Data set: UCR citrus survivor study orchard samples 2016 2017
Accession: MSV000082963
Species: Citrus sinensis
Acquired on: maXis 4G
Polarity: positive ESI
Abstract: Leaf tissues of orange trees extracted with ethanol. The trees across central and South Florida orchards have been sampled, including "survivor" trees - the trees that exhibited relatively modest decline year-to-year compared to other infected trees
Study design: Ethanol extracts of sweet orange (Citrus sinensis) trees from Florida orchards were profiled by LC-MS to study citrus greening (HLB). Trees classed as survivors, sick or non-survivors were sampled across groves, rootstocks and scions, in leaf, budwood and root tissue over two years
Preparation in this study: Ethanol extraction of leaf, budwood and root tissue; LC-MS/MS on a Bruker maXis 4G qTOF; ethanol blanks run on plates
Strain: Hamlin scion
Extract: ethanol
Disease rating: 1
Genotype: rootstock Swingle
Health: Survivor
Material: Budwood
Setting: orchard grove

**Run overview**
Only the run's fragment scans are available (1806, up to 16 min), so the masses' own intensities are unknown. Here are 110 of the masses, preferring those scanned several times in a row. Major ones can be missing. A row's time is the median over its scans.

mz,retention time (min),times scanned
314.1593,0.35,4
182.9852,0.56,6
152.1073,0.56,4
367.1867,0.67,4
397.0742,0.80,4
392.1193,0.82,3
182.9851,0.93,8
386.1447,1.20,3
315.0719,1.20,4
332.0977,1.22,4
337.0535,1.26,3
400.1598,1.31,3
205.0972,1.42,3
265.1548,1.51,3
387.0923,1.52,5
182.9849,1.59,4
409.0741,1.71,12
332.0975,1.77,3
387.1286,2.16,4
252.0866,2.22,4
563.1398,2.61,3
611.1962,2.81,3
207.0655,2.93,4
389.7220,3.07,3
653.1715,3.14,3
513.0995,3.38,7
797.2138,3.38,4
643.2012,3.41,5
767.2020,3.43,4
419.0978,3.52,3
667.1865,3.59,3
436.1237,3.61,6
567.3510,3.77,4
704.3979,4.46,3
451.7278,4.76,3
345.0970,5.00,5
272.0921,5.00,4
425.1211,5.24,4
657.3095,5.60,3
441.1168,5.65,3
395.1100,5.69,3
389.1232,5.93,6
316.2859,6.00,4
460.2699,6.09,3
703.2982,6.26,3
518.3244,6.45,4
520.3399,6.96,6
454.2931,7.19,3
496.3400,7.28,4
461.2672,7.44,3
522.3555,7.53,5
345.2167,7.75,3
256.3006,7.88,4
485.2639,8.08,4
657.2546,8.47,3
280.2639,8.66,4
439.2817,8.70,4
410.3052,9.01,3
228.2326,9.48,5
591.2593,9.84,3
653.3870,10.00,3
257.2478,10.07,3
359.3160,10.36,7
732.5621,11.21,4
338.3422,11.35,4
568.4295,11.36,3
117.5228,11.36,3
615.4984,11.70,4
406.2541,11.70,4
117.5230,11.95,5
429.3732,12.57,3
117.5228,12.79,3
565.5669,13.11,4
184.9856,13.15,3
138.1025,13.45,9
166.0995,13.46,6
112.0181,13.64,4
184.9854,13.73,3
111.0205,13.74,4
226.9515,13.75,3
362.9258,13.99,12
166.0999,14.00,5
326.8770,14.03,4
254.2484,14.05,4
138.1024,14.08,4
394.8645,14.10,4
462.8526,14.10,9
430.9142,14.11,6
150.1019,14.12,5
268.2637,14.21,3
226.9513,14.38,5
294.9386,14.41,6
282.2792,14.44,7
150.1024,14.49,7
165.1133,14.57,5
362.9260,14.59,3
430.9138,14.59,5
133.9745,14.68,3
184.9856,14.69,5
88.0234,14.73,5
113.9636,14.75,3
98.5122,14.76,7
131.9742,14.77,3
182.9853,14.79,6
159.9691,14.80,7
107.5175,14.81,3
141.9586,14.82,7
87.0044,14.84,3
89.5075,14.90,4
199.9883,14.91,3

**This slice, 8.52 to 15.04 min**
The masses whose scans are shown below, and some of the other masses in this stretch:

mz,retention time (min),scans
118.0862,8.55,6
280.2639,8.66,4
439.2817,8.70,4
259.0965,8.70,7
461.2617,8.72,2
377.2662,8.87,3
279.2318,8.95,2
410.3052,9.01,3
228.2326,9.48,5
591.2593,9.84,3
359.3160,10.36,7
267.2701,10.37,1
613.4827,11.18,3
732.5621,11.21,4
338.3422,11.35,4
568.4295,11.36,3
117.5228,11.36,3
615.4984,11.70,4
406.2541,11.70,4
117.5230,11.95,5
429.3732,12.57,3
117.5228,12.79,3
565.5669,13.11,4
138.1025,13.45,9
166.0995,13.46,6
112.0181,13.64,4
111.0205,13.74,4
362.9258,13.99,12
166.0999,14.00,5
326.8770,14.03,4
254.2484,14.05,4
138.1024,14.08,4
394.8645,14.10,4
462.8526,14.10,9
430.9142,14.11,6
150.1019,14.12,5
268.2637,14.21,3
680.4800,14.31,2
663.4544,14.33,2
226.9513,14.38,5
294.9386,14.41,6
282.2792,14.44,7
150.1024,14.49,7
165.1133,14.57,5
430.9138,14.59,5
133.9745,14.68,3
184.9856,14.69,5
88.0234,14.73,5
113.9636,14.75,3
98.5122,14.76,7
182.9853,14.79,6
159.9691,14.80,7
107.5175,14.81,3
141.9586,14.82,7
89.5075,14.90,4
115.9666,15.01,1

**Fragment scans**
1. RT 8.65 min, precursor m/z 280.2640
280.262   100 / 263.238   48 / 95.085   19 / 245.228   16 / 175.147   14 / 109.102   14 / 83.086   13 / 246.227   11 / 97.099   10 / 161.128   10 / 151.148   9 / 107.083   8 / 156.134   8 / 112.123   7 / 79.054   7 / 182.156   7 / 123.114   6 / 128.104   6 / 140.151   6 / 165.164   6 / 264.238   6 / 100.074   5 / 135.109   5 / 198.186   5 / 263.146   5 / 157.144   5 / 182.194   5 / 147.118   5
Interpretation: Tentatively the lipid FA 18:2 amide (C18H33NO, [M+H]+). Confidence 0.57.
Fragment ions:
- 79.054 C6H7+
- 83.086 C6H11+
- 95.085 C7H11+
- 109.102 C8H13+
- 147.118 C11H15+
- 151.148 C11H19+
- 165.164 C12H21+
- 198.186 C12H24NO+ (C6H10 lost)
- 245.228 C18H29+ (H2O + NH3 lost)
- 263.238 C18H31O+ (NH3 lost)
- 280.262 C18H34NO+ (precursor)

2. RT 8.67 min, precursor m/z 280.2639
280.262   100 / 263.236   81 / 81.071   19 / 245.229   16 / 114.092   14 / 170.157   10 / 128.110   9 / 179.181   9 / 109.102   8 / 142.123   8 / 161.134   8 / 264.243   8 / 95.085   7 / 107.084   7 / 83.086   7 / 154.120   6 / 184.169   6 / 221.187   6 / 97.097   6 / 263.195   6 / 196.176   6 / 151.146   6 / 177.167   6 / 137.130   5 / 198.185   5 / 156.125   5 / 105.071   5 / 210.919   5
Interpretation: Tentatively the lipid FA 18:2 amide (C18H33NO, [M+H]+). Confidence 0.57.
Fragment ions:
- 81.071 C6H9+
- 83.086 C6H11+
- 95.085 C7H11+
- 105.071 C8H9+
- 107.084 C8H11+
- 109.102 C8H13+
- 114.092 C6H12NO+
- 142.123 C8H16NO+
- 179.181 C13H23+
- 184.169 C11H22NO+ (C7H12 lost)
- 198.185 C12H24NO+ (C6H10 lost)
- 263.236 C18H31O+ (NH3 lost)
- 280.262 C18H34NO+ (precursor)

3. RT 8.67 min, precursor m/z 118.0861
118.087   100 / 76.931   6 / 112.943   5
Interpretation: Best ion formula, uncertain: C5H12NO2+. This scan alone may not settle the call.

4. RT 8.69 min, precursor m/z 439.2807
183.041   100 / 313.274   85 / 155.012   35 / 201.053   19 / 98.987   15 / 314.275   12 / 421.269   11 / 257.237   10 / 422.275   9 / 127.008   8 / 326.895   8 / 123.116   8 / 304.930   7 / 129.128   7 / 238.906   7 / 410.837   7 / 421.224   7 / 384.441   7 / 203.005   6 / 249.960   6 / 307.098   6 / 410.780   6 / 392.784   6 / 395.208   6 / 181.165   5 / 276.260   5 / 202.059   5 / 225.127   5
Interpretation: Best ion formula, uncertain: C21H44O7P+. Confidence 0.58.
Structure candidates for C21H43O7P [M+H]+, most likely first:
- CCCCCCCCCCCCCCCC(=O)OCC(O)COP(=O)(O)OCC, p=0.20
- CCCCCCCCCCCCCCCC(=O)OCC(O)COP(=O)(OC)OC, p=0.04
- not listed, p=0.76
Fragment ions:
- 123.116 C9H15+
- 129.128 C8H17O+
- 183.041 C5H12O5P+
- 225.127 C16H17O+
- 313.274 C19H37O3+
- 421.269 C21H42O6P+ (H2O lost)

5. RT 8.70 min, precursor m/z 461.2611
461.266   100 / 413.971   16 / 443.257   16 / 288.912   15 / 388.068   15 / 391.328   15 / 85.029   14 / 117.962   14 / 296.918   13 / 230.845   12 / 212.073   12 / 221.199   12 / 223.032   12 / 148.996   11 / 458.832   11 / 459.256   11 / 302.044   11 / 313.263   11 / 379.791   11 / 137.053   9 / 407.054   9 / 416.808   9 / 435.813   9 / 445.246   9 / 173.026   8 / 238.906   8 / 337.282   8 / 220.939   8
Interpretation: Best ion formula, uncertain: C21H43NaO7P+. Another ion of the same compound would help confirm this.

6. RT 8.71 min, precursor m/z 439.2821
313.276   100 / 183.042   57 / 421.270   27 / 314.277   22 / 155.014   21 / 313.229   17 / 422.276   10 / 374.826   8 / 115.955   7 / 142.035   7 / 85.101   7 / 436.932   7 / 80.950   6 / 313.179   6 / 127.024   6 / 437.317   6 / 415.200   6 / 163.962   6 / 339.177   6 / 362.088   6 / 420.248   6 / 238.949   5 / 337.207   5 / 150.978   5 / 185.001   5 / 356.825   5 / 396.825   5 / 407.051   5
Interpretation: Likely formula C21H43O7P ([M+H]+, ion C21H44O7P+). Confidence 0.84.
Structure candidates for C21H43O7P [M+H]+, most likely first:
- CCCCCCCCCCCCCCCC(=O)OCC(O)COP(=O)(O)OCC, p=0.44
- CCCCCCCCCCCCCCCC(=O)OCC(O)COP(=O)(OC)OC, p=0.08
- not listed, p=0.48
Fragment ions:
- 85.101 C6H13+
- 150.978 C3H4O5P+
- 183.042 C5H12O5P+
- 313.179 C13H30O6P+
- 313.276 C19H37O3+
- 421.270 C21H42O6P+ (H2O lost)

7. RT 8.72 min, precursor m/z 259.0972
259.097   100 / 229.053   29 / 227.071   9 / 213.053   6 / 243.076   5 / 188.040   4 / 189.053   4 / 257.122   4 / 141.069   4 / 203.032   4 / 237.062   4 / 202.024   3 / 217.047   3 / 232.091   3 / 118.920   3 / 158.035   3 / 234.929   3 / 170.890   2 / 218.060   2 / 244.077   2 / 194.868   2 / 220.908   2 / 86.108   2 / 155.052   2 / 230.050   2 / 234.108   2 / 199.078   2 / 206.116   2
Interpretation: Composition C15H15O4+; not identified further.

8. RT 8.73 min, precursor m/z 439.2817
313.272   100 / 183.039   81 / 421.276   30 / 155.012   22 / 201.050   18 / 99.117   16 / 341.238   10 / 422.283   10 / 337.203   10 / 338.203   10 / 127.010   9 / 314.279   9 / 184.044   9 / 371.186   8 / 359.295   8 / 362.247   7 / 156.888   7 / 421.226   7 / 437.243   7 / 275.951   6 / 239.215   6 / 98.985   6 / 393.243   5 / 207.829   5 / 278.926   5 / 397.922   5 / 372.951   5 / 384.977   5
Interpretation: Best ion formula, uncertain: C21H44O7P+. This scan alone may not settle the call.

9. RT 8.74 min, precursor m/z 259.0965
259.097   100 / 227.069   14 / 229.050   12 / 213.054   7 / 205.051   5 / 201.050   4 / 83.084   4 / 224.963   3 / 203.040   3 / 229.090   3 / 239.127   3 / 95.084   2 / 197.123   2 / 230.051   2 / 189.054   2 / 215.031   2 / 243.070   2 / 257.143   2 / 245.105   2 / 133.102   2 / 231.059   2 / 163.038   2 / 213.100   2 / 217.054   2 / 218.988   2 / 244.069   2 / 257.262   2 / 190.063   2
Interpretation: Composition C15H15O4+; not identified further.

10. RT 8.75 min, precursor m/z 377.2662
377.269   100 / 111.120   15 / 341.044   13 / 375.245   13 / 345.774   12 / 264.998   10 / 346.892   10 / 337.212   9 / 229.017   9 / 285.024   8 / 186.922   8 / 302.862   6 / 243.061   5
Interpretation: Composition C21H38NaO4+; not identified further. Another ion of the same compound would help confirm this.

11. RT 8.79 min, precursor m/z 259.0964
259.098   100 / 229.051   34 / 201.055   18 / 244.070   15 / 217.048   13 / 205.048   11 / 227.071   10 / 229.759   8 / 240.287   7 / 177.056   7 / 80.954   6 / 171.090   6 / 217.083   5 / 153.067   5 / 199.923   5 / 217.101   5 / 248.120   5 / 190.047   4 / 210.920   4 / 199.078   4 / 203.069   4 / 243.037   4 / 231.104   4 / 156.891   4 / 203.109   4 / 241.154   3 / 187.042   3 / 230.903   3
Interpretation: Likely formula C15H14O4 ([M+H]+, ion C15H15O4+).

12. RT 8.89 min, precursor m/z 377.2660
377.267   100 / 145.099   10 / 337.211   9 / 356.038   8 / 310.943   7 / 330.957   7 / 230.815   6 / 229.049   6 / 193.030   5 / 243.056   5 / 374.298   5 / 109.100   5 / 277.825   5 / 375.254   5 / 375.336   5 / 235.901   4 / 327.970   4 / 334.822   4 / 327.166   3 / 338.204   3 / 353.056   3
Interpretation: Composition C21H38NaO4+; not identified further. Another ion of the same compound would help confirm this.

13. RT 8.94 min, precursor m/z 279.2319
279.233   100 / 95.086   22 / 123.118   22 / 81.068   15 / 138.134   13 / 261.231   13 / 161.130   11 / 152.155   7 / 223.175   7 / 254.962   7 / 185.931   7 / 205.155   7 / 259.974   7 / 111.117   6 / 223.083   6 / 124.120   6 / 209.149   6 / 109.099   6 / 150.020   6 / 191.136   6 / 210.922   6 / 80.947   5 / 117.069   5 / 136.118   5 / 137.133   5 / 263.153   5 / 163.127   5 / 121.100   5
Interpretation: Best ion formula, uncertain: C18H31O2+.

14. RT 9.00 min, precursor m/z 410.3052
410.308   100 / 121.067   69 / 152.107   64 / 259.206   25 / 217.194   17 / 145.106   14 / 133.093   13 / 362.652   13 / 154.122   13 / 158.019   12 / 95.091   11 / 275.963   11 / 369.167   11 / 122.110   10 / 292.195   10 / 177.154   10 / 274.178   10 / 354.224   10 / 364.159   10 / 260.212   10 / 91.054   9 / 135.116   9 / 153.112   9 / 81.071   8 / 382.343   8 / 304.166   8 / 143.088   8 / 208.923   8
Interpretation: Best ion formula, uncertain: C27H40NO2+.

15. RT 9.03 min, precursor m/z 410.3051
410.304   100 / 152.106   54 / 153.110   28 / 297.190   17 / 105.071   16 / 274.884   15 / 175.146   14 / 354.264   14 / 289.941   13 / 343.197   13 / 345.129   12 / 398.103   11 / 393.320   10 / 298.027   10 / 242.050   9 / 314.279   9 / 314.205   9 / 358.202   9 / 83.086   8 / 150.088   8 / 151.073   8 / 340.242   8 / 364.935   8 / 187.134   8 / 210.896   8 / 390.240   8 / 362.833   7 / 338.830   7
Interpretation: Best ion formula, uncertain: C27H40NO2+. This scan alone may not settle the call.

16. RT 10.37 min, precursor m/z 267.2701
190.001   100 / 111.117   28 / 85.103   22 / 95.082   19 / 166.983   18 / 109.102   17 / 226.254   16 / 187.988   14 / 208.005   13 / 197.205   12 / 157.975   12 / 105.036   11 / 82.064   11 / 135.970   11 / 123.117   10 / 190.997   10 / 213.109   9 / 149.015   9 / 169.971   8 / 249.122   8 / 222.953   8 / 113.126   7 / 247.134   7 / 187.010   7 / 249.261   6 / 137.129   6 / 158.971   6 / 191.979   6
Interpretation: Best ion formula, uncertain: C18H35O+. Possibly formed in the source. Much of the strong signal is not assigned to this ion.

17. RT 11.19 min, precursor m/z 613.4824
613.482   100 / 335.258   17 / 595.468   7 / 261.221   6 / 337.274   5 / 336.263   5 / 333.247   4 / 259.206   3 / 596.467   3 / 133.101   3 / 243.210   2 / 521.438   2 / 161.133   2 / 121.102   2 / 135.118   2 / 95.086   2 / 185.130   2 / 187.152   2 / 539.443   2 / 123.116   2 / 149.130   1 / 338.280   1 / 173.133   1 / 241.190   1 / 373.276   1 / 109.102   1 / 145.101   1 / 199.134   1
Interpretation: Likely formula C39H64O5 ([M+H]+, ion C39H65O5+). Confidence 0.95. Likely class: Glycerolipids.
Fragment ions:
- 95.086 C7H11+
- 109.102 C8H13+
- 121.102 C9H13+
- 123.116 C9H15+
- 133.101 C10H13+
- 145.101 C11H13+
- 161.133 C12H17+
- 173.133 C13H17+
- 199.134 C11H19O3+
- 243.210 C18H27+
- 259.206 C18H27O+
- 261.221 C18H29O+
- 335.258 C21H35O3+
- 337.274 C21H37O3+
- 373.276 C24H37O3+
- 521.438 C36H57O2+ (C3H8O3 lost)
- 539.443 C36H59O3+ (C3H6O2 lost)
- 595.468 C39H63O4+ (H2O lost)
- 613.482 C39H65O5+ (precursor)

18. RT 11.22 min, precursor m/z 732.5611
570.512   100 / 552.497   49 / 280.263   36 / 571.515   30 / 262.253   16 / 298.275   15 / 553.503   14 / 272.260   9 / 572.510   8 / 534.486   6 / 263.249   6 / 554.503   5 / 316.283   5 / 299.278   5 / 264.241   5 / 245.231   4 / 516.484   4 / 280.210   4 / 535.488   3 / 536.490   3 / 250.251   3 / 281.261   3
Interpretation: Likely formula C40H77NO10 ([M+H]+, ion C40H78NO10+). Confidence 0.96. Likely class: Sphingolipids.
Fragment ions:
- 262.253 C18H32N+
- 272.260 C16H34NO2+
- 280.263 C18H34NO+
- 298.275 C18H36NO2+
- 316.283 C18H38NO3+
- 534.486 C34H64NO3+
- 552.497 C34H66NO4+
- 570.512 C34H68NO5+

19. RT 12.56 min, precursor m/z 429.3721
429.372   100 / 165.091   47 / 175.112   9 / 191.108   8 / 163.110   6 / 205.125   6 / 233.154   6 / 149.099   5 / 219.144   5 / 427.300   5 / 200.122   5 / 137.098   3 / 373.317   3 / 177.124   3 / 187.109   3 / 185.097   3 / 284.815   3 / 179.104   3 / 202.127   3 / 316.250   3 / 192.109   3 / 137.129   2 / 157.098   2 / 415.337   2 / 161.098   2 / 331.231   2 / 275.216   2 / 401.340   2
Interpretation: Composition C29H49O2+; not identified further. Confidence 0.98.
Fragment ions:
- 163.110 C11H15O+
- 165.091 C10H13O2+
- 175.112 C12H15O+
- 185.097 C13H13O+
- 191.108 C12H15O2+
- 233.154 C15H21O2+
- 401.340 C27H45O2+ (C2H4 lost)
- 429.372 C29H49O2+ (precursor)

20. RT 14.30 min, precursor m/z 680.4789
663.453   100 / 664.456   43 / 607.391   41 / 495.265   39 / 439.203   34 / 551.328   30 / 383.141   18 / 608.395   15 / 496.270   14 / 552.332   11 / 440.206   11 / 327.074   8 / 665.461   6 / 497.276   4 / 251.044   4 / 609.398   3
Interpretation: Likely Tris(2,4-di-tert-butylphenyl)phosphate, CC(C)(C)c1ccc(OP(=O)(Oc2ccc(C(C)(C)C)cc2C(C)(C)C)Oc2ccc(C(C)(C)C)cc2C(C)(C)C)c(C(C)(C)C)c1 (C42H63O4P, [M+NH4]+). Confidence 0.79.
Structure candidates for C42H63O4P [M+NH4]+, most likely first:
- Tris(2,4-di-tert-butylphenyl)phosphate, CC(C)(C)c1ccc(OP(=O)(Oc2ccc(C(C)(C)C)cc2C(C)(C)C)Oc2ccc(C(C)(C)C)cc2C(C)(C)C)c(C(C)(C)C)c1, p=0.79
- not listed, p=0.21
Fragment ions:
- 251.044 C12H12O4P+
- 383.141 C22H24O4P+
- 439.203 C26H32O4P+
- 495.265 C30H40O4P+
- 551.328 C34H48O4P+
- 607.391 C38H56O4P+ (C4H11N lost)
- 663.453 C42H64O4P+ (NH3 lost)

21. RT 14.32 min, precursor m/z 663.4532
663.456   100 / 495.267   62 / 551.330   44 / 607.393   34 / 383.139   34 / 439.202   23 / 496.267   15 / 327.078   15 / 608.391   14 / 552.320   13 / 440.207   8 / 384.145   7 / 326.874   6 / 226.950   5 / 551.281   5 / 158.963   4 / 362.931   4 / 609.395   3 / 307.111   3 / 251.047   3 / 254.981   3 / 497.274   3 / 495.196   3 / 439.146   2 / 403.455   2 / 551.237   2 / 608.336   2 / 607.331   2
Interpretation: Appears at about the same time as scan 20, and the two masses fit one molecule, C42H63O4P, as [M+NH4]+ there and [M+H]+ here. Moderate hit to Tris(2,4-di-tert-butylphenyl)phosphate, c1(C(C)(C)C)ccc(OP(=O)(Oc2ccc(C(C)(C)C)cc2C(C)(C)C)Oc2ccc(C(C)(C)C)cc2C(C)(C)C)c(C(C)(C)C)c1; C42H63O4P as [M+H]+. The formula is firmer than the structure.
Fragment ions:
- 383.139 C22H24O4P+
- 439.202 C26H32O4P+
- 495.267 C30H40O4P+
- 551.330 C34H48O4P+
- 607.393 C38H56O4P+ (C4H8 lost)
- 663.456 C42H64O4P+ (precursor)

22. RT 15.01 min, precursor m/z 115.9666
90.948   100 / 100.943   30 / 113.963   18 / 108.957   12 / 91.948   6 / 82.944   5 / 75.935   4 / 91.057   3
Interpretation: Reads as inorganic or metal-containing ion. Confidence 0.80.

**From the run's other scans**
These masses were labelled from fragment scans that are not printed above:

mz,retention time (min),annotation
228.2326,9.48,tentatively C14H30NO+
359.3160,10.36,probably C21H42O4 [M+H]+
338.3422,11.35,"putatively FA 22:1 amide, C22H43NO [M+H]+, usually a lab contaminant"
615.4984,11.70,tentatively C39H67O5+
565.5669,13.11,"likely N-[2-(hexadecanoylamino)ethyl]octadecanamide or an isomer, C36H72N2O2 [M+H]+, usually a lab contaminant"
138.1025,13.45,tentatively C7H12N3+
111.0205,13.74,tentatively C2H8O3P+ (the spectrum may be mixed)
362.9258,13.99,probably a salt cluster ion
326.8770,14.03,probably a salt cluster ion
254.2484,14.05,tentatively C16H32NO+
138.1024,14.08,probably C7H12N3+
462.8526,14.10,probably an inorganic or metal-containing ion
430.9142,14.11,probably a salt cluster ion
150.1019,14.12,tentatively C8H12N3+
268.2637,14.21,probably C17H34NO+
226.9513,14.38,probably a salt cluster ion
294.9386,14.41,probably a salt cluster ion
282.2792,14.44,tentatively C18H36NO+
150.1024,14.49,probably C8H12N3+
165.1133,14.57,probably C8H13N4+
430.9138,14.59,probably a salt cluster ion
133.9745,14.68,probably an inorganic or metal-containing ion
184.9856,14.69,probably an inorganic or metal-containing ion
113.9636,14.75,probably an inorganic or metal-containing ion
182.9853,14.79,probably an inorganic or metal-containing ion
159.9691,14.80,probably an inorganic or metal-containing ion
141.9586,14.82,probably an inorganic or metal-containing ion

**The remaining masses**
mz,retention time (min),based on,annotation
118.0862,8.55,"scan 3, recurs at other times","tentatively C5H12NO2+ (perhaps background, or a peak's tail)"
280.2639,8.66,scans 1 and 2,"tentatively FA 18:2 amide, C18H33NO [M+H]+"
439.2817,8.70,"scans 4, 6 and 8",probably C21H43O7P [M+H]+
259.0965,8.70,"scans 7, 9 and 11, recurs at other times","probably C15H14O4 [M+H]+ (perhaps background, or a peak's tail)"
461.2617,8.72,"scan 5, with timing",probably [M+Na]+ of the molecule that gives 439.2817 (C21H43O7P)
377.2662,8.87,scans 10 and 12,probably C21H38NaO4+
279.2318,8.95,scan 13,tentatively C18H31O2+
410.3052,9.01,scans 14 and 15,tentatively C27H40NO2+
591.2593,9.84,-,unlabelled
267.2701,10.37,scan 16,tentatively C18H35O+ (the spectrum may be mixed)
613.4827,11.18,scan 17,probably C39H64O5 [M+H]+
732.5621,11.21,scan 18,probably C40H77NO10 [M+H]+
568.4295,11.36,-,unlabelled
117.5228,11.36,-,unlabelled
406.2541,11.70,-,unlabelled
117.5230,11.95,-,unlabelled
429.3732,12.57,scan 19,C29H49O2+
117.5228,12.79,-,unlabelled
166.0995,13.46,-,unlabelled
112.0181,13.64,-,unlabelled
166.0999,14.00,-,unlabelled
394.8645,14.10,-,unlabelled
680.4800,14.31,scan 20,"likely Tris(2,4-di-tert-butylphenyl)phosphate, C42H63O4P [M+NH4]+, usually a lab contaminant"
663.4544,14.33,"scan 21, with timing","probably [M+H]+ of the molecule that gives 680.4800 (likely Tris(2,4-di-tert-butylphenyl)phosphate), usually a lab contaminant"
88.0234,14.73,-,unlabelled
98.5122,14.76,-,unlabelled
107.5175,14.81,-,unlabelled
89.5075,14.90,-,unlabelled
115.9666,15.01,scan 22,probably an inorganic or metal-containing ion

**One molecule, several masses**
- At 8.70 min, 2 masses probably come from one molecule, C21H43O7P: 439.2817 [M+H]+ and 461.2617 [M+Na]+.
- At 14.31 min, 2 masses probably come from one molecule, likely Tris(2,4-di-tert-butylphenyl)phosphate (C42H63O4P), usually a lab contaminant: 680.4800 [M+NH4]+ and 663.4544 [M+H]+.